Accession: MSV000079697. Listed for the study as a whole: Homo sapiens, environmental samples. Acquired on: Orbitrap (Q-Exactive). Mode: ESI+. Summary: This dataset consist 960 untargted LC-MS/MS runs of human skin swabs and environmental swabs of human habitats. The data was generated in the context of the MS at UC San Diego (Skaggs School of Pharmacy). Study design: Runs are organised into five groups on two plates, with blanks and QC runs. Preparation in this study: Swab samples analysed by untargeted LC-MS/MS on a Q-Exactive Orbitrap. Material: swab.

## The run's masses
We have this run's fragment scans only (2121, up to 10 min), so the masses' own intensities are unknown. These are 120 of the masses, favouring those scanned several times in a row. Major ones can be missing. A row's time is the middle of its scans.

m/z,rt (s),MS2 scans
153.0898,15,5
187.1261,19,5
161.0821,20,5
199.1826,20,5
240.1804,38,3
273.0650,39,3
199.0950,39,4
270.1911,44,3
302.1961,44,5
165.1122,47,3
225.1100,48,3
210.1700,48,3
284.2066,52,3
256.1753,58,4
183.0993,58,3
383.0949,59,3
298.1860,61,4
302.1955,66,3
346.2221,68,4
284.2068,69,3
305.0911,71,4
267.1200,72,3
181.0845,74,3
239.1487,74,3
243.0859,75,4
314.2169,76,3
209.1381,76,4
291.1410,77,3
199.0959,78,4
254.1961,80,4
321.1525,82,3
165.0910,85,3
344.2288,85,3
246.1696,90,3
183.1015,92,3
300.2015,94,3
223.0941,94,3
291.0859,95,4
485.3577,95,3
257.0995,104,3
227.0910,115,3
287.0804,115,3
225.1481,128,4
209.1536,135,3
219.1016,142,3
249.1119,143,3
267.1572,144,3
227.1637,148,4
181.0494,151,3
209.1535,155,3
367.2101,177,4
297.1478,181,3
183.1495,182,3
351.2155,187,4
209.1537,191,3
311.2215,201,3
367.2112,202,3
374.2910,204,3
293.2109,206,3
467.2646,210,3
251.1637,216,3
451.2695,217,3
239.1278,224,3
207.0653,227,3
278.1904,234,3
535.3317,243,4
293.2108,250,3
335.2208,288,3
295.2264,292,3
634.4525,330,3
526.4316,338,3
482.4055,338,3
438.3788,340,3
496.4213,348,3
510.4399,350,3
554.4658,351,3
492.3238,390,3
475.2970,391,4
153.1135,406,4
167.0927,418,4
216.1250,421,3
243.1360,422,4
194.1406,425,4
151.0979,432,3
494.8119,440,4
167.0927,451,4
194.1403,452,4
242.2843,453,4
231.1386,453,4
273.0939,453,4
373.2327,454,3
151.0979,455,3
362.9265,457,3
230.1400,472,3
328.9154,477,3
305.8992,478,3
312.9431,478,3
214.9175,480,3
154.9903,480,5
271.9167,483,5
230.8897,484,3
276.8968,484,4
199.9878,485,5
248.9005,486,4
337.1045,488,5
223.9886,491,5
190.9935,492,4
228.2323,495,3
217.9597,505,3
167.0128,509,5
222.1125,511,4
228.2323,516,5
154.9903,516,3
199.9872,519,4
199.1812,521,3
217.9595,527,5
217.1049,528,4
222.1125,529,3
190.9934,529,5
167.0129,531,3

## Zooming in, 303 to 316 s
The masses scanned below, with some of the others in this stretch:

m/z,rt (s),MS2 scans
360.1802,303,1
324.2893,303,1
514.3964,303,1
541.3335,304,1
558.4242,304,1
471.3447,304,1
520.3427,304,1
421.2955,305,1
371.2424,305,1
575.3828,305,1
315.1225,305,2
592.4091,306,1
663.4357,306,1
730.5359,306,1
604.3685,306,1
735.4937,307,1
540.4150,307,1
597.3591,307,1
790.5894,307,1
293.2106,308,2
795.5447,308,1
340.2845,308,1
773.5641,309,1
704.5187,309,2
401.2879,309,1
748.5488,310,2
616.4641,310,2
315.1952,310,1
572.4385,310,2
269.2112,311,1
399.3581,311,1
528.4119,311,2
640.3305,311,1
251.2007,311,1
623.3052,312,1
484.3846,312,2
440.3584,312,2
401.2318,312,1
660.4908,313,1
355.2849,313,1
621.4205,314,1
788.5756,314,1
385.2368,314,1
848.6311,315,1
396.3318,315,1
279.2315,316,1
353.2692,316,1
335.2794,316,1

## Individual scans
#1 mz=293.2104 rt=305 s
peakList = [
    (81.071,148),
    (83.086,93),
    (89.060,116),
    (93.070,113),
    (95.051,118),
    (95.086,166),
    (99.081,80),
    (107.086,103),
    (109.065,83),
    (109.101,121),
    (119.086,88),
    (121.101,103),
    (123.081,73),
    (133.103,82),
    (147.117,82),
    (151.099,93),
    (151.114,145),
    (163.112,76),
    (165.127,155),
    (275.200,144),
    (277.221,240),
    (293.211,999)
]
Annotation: Ion formula C18H29O3+; adduct and structure open. Class: Fatty Acyls.
Peak assignments: m/z 81.071 C6H9+ | m/z 83.086 C6H11+ | m/z 93.070 C7H9+ | m/z 95.086 C7H11+ | m/z 99.081 C6H11O+ | m/z 107.086 C8H11+ | m/z 109.065 C7H9O+ | m/z 109.101 C8H13+ | m/z 119.086 C9H11+ | m/z 121.101 C9H13+ | m/z 123.081 C8H11O+ | m/z 147.117 C11H15+ | m/z 163.112 C11H15O+ | m/z 165.127 C11H17O+ | m/z 275.200 C18H27O2+ | m/z 293.211 C18H29O3+ (precursor)

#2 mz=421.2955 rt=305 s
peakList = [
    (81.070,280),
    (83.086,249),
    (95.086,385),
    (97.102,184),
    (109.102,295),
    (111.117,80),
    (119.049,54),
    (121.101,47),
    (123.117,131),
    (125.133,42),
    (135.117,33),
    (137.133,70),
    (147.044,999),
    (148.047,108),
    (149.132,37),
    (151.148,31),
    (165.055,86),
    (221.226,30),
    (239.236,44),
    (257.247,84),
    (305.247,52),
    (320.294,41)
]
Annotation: [M+H]+ of C25H40O5; a weak lead is O=C(C=Cc1ccc(O)cc1)OC(CCCCCCO)CCCCCCCCCO or something close to it.
Candidates for C25H40O5 [M+H]+, with the chance of each: O=C(C=Cc1ccc(O)cc1)OC(CCCCCCO)CCCCCCCCCO, p=0.32 | not listed, p=0.68
Peak assignments: m/z 81.070 C6H9+ | m/z 83.086 C6H11+ | m/z 95.086 C7H11+ | m/z 97.102 C7H13+ | m/z 109.102 C8H13+ | m/z 111.117 C8H15+ | m/z 119.049 C8H7O+ | m/z 121.101 C9H13+ | m/z 123.117 C9H15+ | m/z 125.133 C9H17+ | m/z 137.133 C10H17+ | m/z 147.044 C9H7O2+ | m/z 165.055 C9H9O3+ | m/z 239.236 C16H31O+ | m/z 257.247 C16H33O2+ | m/z 305.247 C20H33O2+

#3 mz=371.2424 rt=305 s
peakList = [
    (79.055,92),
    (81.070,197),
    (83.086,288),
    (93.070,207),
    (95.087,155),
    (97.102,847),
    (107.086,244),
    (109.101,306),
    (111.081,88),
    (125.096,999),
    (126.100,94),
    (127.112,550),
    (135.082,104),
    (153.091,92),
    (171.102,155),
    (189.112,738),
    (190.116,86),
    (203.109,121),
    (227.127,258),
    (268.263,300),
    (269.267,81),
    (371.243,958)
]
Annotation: Likely formula C20H34O6 ([M+H]+, ion C20H35O6+).
Peak assignments: m/z 79.055 C6H7+ | m/z 81.070 C6H9+ | m/z 83.086 C6H11+ | m/z 93.070 C7H9+ | m/z 97.102 C7H13+ | m/z 107.086 C8H11+ | m/z 109.101 C8H13+ | m/z 111.081 C7H11O+ | m/z 125.096 C8H13O+ | m/z 127.112 C8H15O+ | m/z 153.091 C9H13O2+ | m/z 171.102 C9H15O3+ | m/z 189.112 C9H17O4+ | m/z 227.127 C12H19O4+ | m/z 371.243 C20H35O6+ (precursor)

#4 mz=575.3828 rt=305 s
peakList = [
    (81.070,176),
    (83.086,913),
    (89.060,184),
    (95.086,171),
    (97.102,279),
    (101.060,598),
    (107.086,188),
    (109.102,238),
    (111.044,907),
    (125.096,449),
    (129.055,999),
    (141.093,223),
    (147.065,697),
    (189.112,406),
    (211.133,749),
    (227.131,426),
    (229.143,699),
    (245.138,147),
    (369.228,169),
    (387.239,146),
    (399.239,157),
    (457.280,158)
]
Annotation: Fragments with one fitting formula: 129.055 C6H9O3+, 125.096 C8H13O+, 111.044 C6H7O2+, 109.102 C8H13+, 107.086 C8H11+, 101.060 C5H9O2+, 97.102 C7H13+, 95.086 C7H11+, 89.060 C4H9O2+, 83.086 C6H11+, 81.070 C6H9+. No formula scored well. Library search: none.

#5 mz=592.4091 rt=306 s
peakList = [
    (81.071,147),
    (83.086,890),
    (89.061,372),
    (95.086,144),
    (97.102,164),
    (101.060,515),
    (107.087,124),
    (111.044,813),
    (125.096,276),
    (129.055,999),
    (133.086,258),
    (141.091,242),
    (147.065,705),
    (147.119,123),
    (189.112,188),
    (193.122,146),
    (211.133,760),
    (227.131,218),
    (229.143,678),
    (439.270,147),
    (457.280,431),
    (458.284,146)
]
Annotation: Fragments with one fitting formula: 141.091 C8H13O2+, 129.055 C6H9O3+, 125.096 C8H13O+, 111.044 C6H7O2+, 101.060 C5H9O2+, 97.102 C7H13+, 95.086 C7H11+, 83.086 C6H11+, 81.071 C6H9+. No formula scored well. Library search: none.

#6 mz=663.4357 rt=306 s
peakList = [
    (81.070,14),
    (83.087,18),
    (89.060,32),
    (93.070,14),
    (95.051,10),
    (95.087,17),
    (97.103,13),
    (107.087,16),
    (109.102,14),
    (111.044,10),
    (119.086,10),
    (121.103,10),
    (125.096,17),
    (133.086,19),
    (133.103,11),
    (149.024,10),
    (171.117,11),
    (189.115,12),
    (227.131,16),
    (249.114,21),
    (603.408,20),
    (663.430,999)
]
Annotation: Fragments with one fitting formula: 171.117 C13H15+, 125.096 C8H13O+, 119.086 C9H11+, 111.044 C6H7O2+, 109.102 C8H13+, 93.070 C7H9+, 89.060 C4H9O2+, 81.070 C6H9+. No formula scored well. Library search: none.

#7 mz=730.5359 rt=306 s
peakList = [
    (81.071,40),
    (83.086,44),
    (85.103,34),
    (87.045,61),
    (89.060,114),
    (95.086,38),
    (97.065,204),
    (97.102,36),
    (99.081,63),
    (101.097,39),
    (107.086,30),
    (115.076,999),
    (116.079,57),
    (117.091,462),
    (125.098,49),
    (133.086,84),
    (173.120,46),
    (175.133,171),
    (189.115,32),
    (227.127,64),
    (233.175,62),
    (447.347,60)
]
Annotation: Fragments with one fitting formula: 117.091 C6H13O2+, 115.076 C6H11O2+, 99.081 C6H11O+, 97.065 C6H9O+, 89.060 C4H9O2+, 87.045 C4H7O2+. Candidate ion formulas, none certain: C40H77NO8P+, score 0.42. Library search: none.

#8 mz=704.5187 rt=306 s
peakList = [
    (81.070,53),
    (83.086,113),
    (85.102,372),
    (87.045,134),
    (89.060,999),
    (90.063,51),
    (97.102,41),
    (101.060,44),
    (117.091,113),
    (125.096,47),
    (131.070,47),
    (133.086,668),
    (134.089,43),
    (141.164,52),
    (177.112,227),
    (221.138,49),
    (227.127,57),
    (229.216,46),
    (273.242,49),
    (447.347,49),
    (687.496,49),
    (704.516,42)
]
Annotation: Likely formula C34H70O13 ([M+NH4]+, ion C34H74NO13+). Class: Organooxygen compounds. A better scan would help confirm this.
Candidates for C34H70O13 [M+NH4]+, with the chance of each: CCCCCCCCCCOCCOCCOCCOCCOCCOCCOCCOCCOCCOCCOCCOCCO, p=0.43 | not listed, p=0.57
Peak assignments: m/z 81.070 C6H9+ | m/z 83.086 C6H11+ | m/z 85.102 C6H13+ | m/z 87.045 C4H7O2+ | m/z 89.060 C4H9O2+ | m/z 97.102 C7H13+ | m/z 101.060 C5H9O2+ | m/z 117.091 C6H13O2+ | m/z 125.096 C8H13O+ | m/z 131.070 C6H11O3+ | m/z 141.164 C10H21+ | m/z 177.112 C8H17O4+ | m/z 221.138 C10H21O5+ | m/z 227.127 C12H19O4+ | m/z 229.216 C14H29O2+ | m/z 273.242 C16H33O3+ | m/z 704.516 C34H74NO13+ (precursor)

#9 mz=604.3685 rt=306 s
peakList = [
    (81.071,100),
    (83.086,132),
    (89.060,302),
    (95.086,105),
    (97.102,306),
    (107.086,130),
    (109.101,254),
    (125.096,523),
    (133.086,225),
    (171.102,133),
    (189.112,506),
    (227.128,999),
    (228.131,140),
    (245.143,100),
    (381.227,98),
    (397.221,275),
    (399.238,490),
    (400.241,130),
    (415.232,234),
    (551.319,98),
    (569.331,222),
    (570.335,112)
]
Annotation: Ion formula probably C30H54NO11+.
Peak assignments: m/z 81.071 C6H9+ | m/z 83.086 C6H11+ | m/z 89.060 C4H9O2+ | m/z 95.086 C7H11+ | m/z 97.102 C7H13+ | m/z 107.086 C8H11+ | m/z 109.101 C8H13+ | m/z 125.096 C8H13O+ | m/z 171.102 C9H15O3+ | m/z 189.112 C9H17O4+ | m/z 227.128 C12H19O4+ | m/z 245.143 C15H19NO2+• | m/z 381.227 C21H33O6+ | m/z 397.221 C21H33O7+ | m/z 399.238 C21H35O7+ | m/z 415.232 C21H35O8+ | m/z 569.331 C30H49O10+

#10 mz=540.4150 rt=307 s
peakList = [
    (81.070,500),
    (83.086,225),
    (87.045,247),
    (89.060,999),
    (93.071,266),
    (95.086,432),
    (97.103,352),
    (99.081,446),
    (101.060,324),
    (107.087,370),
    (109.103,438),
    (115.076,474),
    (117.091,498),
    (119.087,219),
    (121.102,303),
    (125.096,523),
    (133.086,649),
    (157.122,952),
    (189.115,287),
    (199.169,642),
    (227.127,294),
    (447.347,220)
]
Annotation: Fragments with one fitting formula: 157.122 C9H17O2+, 125.096 C8H13O+, 121.102 C9H13+, 117.091 C6H13O2+, 115.076 C6H11O2+, 101.060 C5H9O2+, 99.081 C6H11O+, 95.086 C7H11+, 93.071 C7H9+, 89.060 C4H9O2+, 87.045 C4H7O2+, 83.086 C6H11+, 81.070 C6H9+. No formula scored well. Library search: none.

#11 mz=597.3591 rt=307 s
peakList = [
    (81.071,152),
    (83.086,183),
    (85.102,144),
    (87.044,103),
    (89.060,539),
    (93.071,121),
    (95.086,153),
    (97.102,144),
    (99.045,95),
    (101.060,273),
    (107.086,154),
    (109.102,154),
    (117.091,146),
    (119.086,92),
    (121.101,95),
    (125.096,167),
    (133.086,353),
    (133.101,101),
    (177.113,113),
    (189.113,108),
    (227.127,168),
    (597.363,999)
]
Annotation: Fragments with one fitting formula: 125.096 C8H13O+, 121.101 C9H13+, 119.086 C9H11+, 117.091 C6H13O2+, 109.102 C8H13+, 107.086 C8H11+, 101.060 C5H9O2+, 99.045 C5H7O2+, 97.102 C7H13+, 95.086 C7H11+, 93.071 C7H9+, 89.060 C4H9O2+, 87.044 C4H7O2+, 85.102 C6H13+, 83.086 C6H11+, 81.071 C6H9+. No formula scored well. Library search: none.

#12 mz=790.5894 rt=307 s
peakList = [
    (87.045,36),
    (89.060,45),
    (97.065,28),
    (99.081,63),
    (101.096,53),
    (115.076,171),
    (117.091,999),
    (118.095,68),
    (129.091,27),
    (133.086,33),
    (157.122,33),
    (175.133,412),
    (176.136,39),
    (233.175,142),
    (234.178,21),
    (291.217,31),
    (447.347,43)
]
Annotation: [M+NH4]+ of C39H80O14, probably CC(O)COC(C)COC(C)COC(C)COC(C)COC(C)COC(C)COC(C)COC(C)COC(C)COC(C)COC(C)COC(C)CO. Class: Organooxygen compounds.
Candidates for C39H80O14 [M+NH4]+, with the chance of each: CC(O)COC(C)COC(C)COC(C)COC(C)COC(C)COC(C)COC(C)COC(C)COC(C)COC(C)COC(C)COC(C)CO, p=0.75 | not listed, p=0.25
Peak assignments: m/z 89.060 C4H9O2+ | m/z 99.081 C6H11O+ | m/z 101.096 C6H13O+ | m/z 115.076 C6H11O2+ | m/z 117.091 C6H13O2+ | m/z 175.133 C9H19O3+ | m/z 233.175 C12H25O4+

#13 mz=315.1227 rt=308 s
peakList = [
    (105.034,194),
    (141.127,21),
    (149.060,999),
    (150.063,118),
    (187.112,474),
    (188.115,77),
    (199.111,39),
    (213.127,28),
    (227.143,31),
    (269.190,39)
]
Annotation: [M+H]+ of C18H18O5; best candidate, uncertain: Diethylene glycol dibenzoate, O=C(OCCOCCOC(=O)c1ccccc1)c1ccccc1.
Candidates for C18H18O5 [M+H]+, with the chance of each: Diethylene glycol dibenzoate, O=C(OCCOCCOC(=O)c1ccccc1)c1ccccc1, p=0.66 | not listed, p=0.34
Peak assignments: m/z 105.034 C7H5O+ | m/z 149.060 C9H9O2+ | m/z 187.112 C13H15O+

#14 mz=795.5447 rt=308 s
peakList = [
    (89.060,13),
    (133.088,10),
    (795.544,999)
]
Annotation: Elutes with scan 12, and the two masses fit one molecule, C39H80O14, as [M+NH4]+ there and [M+Na]+ here. [M+Na]+ of C39H80O14; best candidate, uncertain: CC(O)COC(C)COC(C)COC(C)COC(C)COC(C)COC(C)COC(C)COC(C)COC(C)COC(C)COC(C)COC(C)CO. Class: Organooxygen compounds. This ion alone may not settle the call.
Peak assignments: m/z 89.060 C4H9O2+ | m/z 795.544 C39H80NaO14+ (precursor)

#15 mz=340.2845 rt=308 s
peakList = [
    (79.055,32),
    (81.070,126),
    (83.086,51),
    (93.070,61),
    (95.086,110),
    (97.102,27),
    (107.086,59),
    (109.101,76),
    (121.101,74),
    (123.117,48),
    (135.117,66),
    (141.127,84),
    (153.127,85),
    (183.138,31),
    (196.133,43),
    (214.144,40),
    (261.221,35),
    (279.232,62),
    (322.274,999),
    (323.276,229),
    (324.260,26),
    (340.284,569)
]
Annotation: Probably NAE 18:2;O, C20H37NO3, as [M+H]+.
Peak assignments: m/z 81.070 C6H9+ | m/z 83.086 C6H11+ | m/z 93.070 C7H9+ | m/z 95.086 C7H11+ | m/z 107.086 C8H11+ | m/z 109.101 C8H13+ | m/z 121.101 C9H13+ | m/z 123.117 C9H15+ | m/z 135.117 C10H15+ | m/z 141.127 C9H17O+ | m/z 153.127 C10H17O+ | m/z 196.133 C11H18NO2+ | m/z 214.144 C11H20NO3+ | m/z 279.232 C18H31O2+ | m/z 322.274 C20H36NO2+ | m/z 340.284 C20H38NO3+ (precursor)

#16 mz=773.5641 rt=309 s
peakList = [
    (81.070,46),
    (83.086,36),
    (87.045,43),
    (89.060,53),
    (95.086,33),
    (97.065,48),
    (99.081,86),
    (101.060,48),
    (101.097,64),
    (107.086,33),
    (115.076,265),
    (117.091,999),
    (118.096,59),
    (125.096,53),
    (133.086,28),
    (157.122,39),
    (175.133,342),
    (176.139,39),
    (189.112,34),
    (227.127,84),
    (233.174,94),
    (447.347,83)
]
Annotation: Appears at about the same time as scan 12, and together they fit one molecule, C39H80O14, as [M+NH4]+ there and [M+H]+ here. [M+H]+ of C39H80O14; best candidate, uncertain: CC(O)COC(C)COC(C)COC(C)COC(C)COC(C)COC(C)COC(C)COC(C)COC(C)COC(C)COC(C)COC(C)CO. Class: Organooxygen compounds. A better scan would help confirm this.
Candidates for C39H80O14 [M+H]+, with the chance of each: CC(O)COC(C)COC(C)COC(C)COC(C)COC(C)COC(C)COC(C)COC(C)COC(C)COC(C)COC(C)COC(C)CO, p=0.54 | not listed, p=0.46
Peak assignments: m/z 81.070 C6H9+ | m/z 87.045 C4H7O2+ | m/z 89.060 C4H9O2+ | m/z 97.065 C6H9O+ | m/z 99.081 C6H11O+ | m/z 101.060 C5H9O2+ | m/z 101.097 C6H13O+ | m/z 115.076 C6H11O2+ | m/z 117.091 C6H13O2+ | m/z 125.096 C8H13O+ | m/z 175.133 C9H19O3+ | m/z 227.127 C12H19O4+ | m/z 233.174 C12H25O4+

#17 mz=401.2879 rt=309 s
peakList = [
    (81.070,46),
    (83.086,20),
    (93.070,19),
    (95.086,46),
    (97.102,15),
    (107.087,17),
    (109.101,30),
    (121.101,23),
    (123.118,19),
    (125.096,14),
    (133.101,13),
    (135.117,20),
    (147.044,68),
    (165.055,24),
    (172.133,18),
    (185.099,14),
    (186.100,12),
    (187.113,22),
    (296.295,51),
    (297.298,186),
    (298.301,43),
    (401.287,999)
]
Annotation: Fragments with one fitting formula: 135.117 C10H15+, 125.096 C8H13O+, 121.101 C9H13+, 109.101 C8H13+, 97.102 C7H13+, 95.086 C7H11+, 93.070 C7H9+, 83.086 C6H11+, 81.070 C6H9+. No formula scored well. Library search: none.

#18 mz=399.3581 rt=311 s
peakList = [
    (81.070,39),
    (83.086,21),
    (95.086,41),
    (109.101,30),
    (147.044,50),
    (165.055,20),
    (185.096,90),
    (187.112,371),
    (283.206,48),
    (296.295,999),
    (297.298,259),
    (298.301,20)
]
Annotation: [M+H]+ of C23H46N2O3; probably pendecamaine, CCCCCCCCCCCCCCCC(=O)NCCC[N+](C)(C)CC(=O)[O-] or a near isomer. Class: Carboxylic acids and derivatives.
Peak assignments: m/z 95.086 C7H11+ | m/z 187.112 C13H15O+ | m/z 296.295 C19H38NO+

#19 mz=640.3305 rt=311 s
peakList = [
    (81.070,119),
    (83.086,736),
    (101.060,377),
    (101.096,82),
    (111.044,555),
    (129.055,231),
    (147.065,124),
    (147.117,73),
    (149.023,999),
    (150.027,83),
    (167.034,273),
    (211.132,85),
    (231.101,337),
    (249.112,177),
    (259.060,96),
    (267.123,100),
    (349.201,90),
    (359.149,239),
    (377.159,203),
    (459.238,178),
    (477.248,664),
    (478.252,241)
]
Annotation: Ion formula probably C32H50NO12+.
Candidates for C32H46O12 [M+NH4]+, with the chance of each: O=C(O)CCCCC(=O)OCCCCCCOC(=O)c1ccc(C(=O)OCCCCCCOC(=O)CCCCC(=O)O)cc1 (in silico), p=0.12 | not listed, p=0.88
Peak assignments: m/z 81.070 C6H9+ | m/z 83.086 C6H11+ | m/z 101.060 C5H9O2+ | m/z 101.096 C6H13O+ | m/z 111.044 C6H7O2+ | m/z 129.055 C6H9O3+ | m/z 147.065 C6H11O4+ | m/z 147.117 C11H15+ | m/z 149.023 C8H5O3+ | m/z 167.034 C8H7O4+ | m/z 231.101 C14H15O3+ | m/z 249.112 C14H17O4+ | m/z 259.060 C14H11O5+ | m/z 267.123 C14H19O5+ | m/z 349.201 C20H29O5+ | m/z 359.149 C20H23O6+ | m/z 377.159 C20H25O7+ | m/z 459.238 C26H35O7+ | m/z 477.248 C26H37O8+

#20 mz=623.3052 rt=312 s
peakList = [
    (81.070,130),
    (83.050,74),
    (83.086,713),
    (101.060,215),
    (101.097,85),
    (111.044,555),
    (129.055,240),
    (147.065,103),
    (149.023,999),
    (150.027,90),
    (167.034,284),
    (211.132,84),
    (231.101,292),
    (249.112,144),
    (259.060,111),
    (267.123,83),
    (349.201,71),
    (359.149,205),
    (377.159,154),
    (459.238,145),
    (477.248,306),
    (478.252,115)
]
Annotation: Mass differences fit C6H10O4 to 477.248. Fragments with one fitting formula: 129.055 C6H9O3+, 111.044 C6H7O2+, 101.097 C6H13O+, 101.060 C5H9O2+, 83.086 C6H11+, 83.050 C5H7O+, 81.070 C6H9+. No formula scored well. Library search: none.

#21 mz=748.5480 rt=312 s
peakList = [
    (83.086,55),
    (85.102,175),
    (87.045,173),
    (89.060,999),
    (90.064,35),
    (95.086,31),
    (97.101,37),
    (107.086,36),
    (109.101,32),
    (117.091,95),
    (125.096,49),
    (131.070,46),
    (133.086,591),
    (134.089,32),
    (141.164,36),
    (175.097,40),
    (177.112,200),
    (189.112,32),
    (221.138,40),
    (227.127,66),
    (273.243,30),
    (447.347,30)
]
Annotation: Candidate ion formulas, none certain: C40H79NO9P+, score 0.79. If right, neutral C40H78NO9P, [M+H]+. Under C40H79NO9P+: assigned product ions: 227.127 C12H19O4+, 175.097 C8H15O4+, 131.070 C6H11O3+, 125.096 C8H13O+, 117.091 C6H13O2+, 87.045 C4H7O2+, 85.102 C6H13+, 83.086 C6H11+. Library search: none.

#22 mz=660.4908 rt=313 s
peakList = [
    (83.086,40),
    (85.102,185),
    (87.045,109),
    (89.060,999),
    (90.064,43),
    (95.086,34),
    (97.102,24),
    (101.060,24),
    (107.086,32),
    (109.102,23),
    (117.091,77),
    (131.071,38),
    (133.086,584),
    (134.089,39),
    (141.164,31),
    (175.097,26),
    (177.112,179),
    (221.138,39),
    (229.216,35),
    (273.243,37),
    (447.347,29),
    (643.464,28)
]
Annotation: [M+NH4]+ of C32H66O12; a weak lead is CCCCCCCCCCOCCOCCOCCOCCOCCOCCOCCOCCOCCOCCOCCO or something close to it. Class: Organooxygen compounds.
Peak assignments: m/z 85.102 C6H13+ | m/z 87.045 C4H7O2+ | m/z 89.060 C4H9O2+ | m/z 117.091 C6H13O2+ | m/z 177.112 C8H17O4+

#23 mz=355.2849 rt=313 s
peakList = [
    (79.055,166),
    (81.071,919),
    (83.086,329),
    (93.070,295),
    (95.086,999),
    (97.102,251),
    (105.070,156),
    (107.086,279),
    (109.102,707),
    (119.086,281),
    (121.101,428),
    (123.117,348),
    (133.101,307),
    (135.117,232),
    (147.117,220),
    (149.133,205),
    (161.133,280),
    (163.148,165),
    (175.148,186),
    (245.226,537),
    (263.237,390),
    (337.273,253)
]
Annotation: Likely formula C21H38O4 ([M+H]+, ion C21H39O4+).
Peak assignments: m/z 79.055 C6H7+ | m/z 81.071 C6H9+ | m/z 83.086 C6H11+ | m/z 93.070 C7H9+ | m/z 95.086 C7H11+ | m/z 97.102 C7H13+ | m/z 105.070 C8H9+ | m/z 107.086 C8H11+ | m/z 109.102 C8H13+ | m/z 119.086 C9H11+ | m/z 121.101 C9H13+ | m/z 123.117 C9H15+ | m/z 135.117 C10H15+ | m/z 147.117 C11H15+ | m/z 149.133 C11H17+ | m/z 161.133 C12H17+ | m/z 163.148 C12H19+ | m/z 175.148 C13H19+ | m/z 245.226 C18H29+ | m/z 263.237 C18H31O+ | m/z 337.273 C21H37O3+

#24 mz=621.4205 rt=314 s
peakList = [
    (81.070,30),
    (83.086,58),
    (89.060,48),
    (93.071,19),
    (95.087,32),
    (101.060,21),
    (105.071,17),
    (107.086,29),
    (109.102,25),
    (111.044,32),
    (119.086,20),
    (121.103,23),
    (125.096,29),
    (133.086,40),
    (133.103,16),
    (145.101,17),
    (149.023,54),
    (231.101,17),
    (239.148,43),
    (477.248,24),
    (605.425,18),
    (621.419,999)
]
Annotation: Likely formula C30H62O11 ([M+Na]+, ion C30H62NaO11+). This ion alone may not settle the call.
Peak assignments: m/z 81.070 C6H9+ | m/z 83.086 C6H11+ | m/z 89.060 C4H9O2+ | m/z 93.071 C7H9+ | m/z 101.060 C5H9O2+ | m/z 105.071 C8H9+ | m/z 107.086 C8H11+ | m/z 109.102 C8H13+ | m/z 111.044 C6H7O2+ | m/z 119.086 C9H11+ | m/z 125.096 C8H13O+ | m/z 145.101 C11H13+ | m/z 149.023 C8H5O3+ | m/z 231.101 C14H15O3+ | m/z 239.148 C10H23O6+ | m/z 621.419 C30H62NaO11+ (precursor)

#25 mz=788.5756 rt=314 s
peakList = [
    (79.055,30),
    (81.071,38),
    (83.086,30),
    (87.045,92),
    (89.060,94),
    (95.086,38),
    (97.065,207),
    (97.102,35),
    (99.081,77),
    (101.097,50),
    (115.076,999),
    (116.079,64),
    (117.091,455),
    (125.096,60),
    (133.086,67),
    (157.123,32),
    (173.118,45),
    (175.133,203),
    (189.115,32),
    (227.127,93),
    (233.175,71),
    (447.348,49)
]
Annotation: Ion formula probably C39H82NO14+.
Candidates for C39H78O14 [M+NH4]+, with the chance of each: CC(O)COC(C)COC(C)COC(C)COC(C)COC(C)COC(C)COC(C)COC(C)COC(C)COC(C)COC(C)COCC1CO1 (in silico), p=0.16 | not listed, p=0.84
Peak assignments: m/z 87.045 C4H7O2+ | m/z 89.060 C4H9O2+ | m/z 97.065 C6H9O+ | m/z 99.081 C6H11O+ | m/z 101.097 C6H13O+ | m/z 115.076 C6H11O2+ | m/z 117.091 C6H13O2+ | m/z 125.096 C8H13O+ | m/z 173.118 C9H17O3+ | m/z 175.133 C9H19O3+ | m/z 227.127 C12H19O4+ | m/z 233.175 C12H25O4+

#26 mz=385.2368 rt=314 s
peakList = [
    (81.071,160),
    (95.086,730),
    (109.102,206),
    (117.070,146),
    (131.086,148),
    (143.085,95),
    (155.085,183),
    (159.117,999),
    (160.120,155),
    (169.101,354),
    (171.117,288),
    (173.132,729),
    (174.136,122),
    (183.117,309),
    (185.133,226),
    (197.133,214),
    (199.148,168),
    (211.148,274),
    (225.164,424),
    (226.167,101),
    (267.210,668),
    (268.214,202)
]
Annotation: [M+H-H2O]+ of C24H34O5; a weak lead is Abiesadine f, CC(C)c1ccc2c(c1)C(O)CC1C(C)(COC(=O)CCC(=O)O)CCCC21C or something close to it.
Candidates for C24H34O5 [M+H-H2O]+, with the chance of each: Abiesadine f, CC(C)c1ccc2c(c1)C(O)CC1C(C)(COC(=O)CCC(=O)O)CCCC21C, p=0.14 | not listed, p=0.86
Peak assignments: m/z 81.071 C6H9+ | m/z 95.086 C7H11+ | m/z 109.102 C8H13+ | m/z 117.070 C9H9+ | m/z 131.086 C10H11+ | m/z 143.085 C11H11+ | m/z 155.085 C12H11+ | m/z 159.117 C12H15+ | m/z 169.101 C13H13+ | m/z 171.117 C13H15+ | m/z 173.132 C13H17+ | m/z 183.117 C14H15+ | m/z 185.133 C14H17+ | m/z 197.133 C15H17+ | m/z 199.148 C15H19+ | m/z 211.148 C16H19+ | m/z 225.164 C17H21+ | m/z 267.210 C20H27+

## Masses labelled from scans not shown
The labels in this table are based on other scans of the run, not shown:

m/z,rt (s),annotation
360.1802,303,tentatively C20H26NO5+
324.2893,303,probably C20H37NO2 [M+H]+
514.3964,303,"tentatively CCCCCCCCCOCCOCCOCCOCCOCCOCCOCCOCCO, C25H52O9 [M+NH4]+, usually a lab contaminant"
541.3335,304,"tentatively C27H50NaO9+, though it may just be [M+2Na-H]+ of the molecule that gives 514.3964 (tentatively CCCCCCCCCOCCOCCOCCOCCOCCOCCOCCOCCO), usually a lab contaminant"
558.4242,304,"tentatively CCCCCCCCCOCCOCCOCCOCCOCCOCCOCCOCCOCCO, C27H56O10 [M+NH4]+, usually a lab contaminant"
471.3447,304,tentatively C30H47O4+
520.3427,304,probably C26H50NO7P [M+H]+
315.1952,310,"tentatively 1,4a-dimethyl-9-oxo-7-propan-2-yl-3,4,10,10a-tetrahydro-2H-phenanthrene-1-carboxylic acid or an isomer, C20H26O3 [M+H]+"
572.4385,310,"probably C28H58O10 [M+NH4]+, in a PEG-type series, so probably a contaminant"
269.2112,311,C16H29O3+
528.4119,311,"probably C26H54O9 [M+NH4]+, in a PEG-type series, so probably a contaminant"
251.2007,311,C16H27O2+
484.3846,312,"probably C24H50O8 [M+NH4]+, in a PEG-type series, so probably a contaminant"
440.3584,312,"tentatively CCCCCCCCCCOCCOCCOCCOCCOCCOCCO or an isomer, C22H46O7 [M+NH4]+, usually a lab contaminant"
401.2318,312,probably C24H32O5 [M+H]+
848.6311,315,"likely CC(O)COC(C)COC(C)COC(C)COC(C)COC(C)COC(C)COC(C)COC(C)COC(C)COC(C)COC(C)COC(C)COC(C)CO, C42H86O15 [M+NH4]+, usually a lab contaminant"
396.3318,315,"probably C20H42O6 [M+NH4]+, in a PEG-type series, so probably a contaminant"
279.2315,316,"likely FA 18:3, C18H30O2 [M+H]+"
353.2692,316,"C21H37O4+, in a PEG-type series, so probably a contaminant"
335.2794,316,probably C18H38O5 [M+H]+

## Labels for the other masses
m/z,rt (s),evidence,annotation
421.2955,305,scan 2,"tentatively O=C(C=Cc1ccc(O)cc1)OC(CCCCCCO)CCCCCCCCCO or an isomer, C25H40O5 [M+H]+"
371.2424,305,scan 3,probably C20H34O6 [M+H]+
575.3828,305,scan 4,unknown
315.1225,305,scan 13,"tentatively Diethylene glycol dibenzoate, C18H18O5 [M+H]+, usually a lab contaminant"
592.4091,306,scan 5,unknown
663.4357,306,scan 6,unknown
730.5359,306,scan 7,unknown
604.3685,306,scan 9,tentatively C30H54NO11+
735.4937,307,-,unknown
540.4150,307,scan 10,unknown
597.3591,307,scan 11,unknown
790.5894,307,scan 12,"likely CC(O)COC(C)COC(C)COC(C)COC(C)COC(C)COC(C)COC(C)COC(C)COC(C)COC(C)COC(C)COC(C)CO, C39H80O14 [M+NH4]+, usually a lab contaminant"
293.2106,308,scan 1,C18H29O3+
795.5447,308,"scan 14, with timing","probably [M+Na]+ of the molecule that gives 790.5894 (C39H80O14), usually a lab contaminant"
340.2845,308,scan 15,"likely NAE 18:2;O, C20H37NO3 [M+H]+"
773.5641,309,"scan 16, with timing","probably [M+H]+ of the molecule that gives 790.5894 (C39H80O14), usually a lab contaminant"
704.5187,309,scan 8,"probably C34H70O13 [M+NH4]+, in a PEG-type series, so probably a contaminant"
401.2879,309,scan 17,unknown
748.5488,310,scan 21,unknown
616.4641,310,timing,probably [M+NH4]+ of the molecule that gives 621.4205 (C30H62O11)
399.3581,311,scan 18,"likely pendecamaine or an isomer, C23H46N2O3 [M+H]+, usually a lab contaminant"
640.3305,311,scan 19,tentatively C32H50NO12+
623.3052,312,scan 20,unknown
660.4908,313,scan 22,"tentatively CCCCCCCCCCOCCOCCOCCOCCOCCOCCOCCOCCOCCOCCOCCO or an isomer, C32H66O12 [M+NH4]+, usually a lab contaminant"
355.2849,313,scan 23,probably C21H38O4 [M+H]+
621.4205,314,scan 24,probably C30H62O11 [M+Na]+
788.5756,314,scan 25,tentatively C39H82NO14+
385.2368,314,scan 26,"tentatively Abiesadine f or an isomer, C24H34O5 [M+H-H2O]+"

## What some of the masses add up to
- At 307 s, 3 masses probably come from one molecule, likely CC(O)COC(C)COC(C)COC(C)COC(C)COC(C)COC(C)COC(C)COC(C)COC(C)COC(C)COC(C)COC(C)CO (C39H80O14), usually a lab contaminant: 790.5894 [M+NH4]+, 773.5641 [M+H]+ and 795.5447 [M+Na]+.
- At 314 s, 2 masses probably come from one molecule, C30H62O11: 621.4205 [M+Na]+ and 616.4641 [M+NH4]+.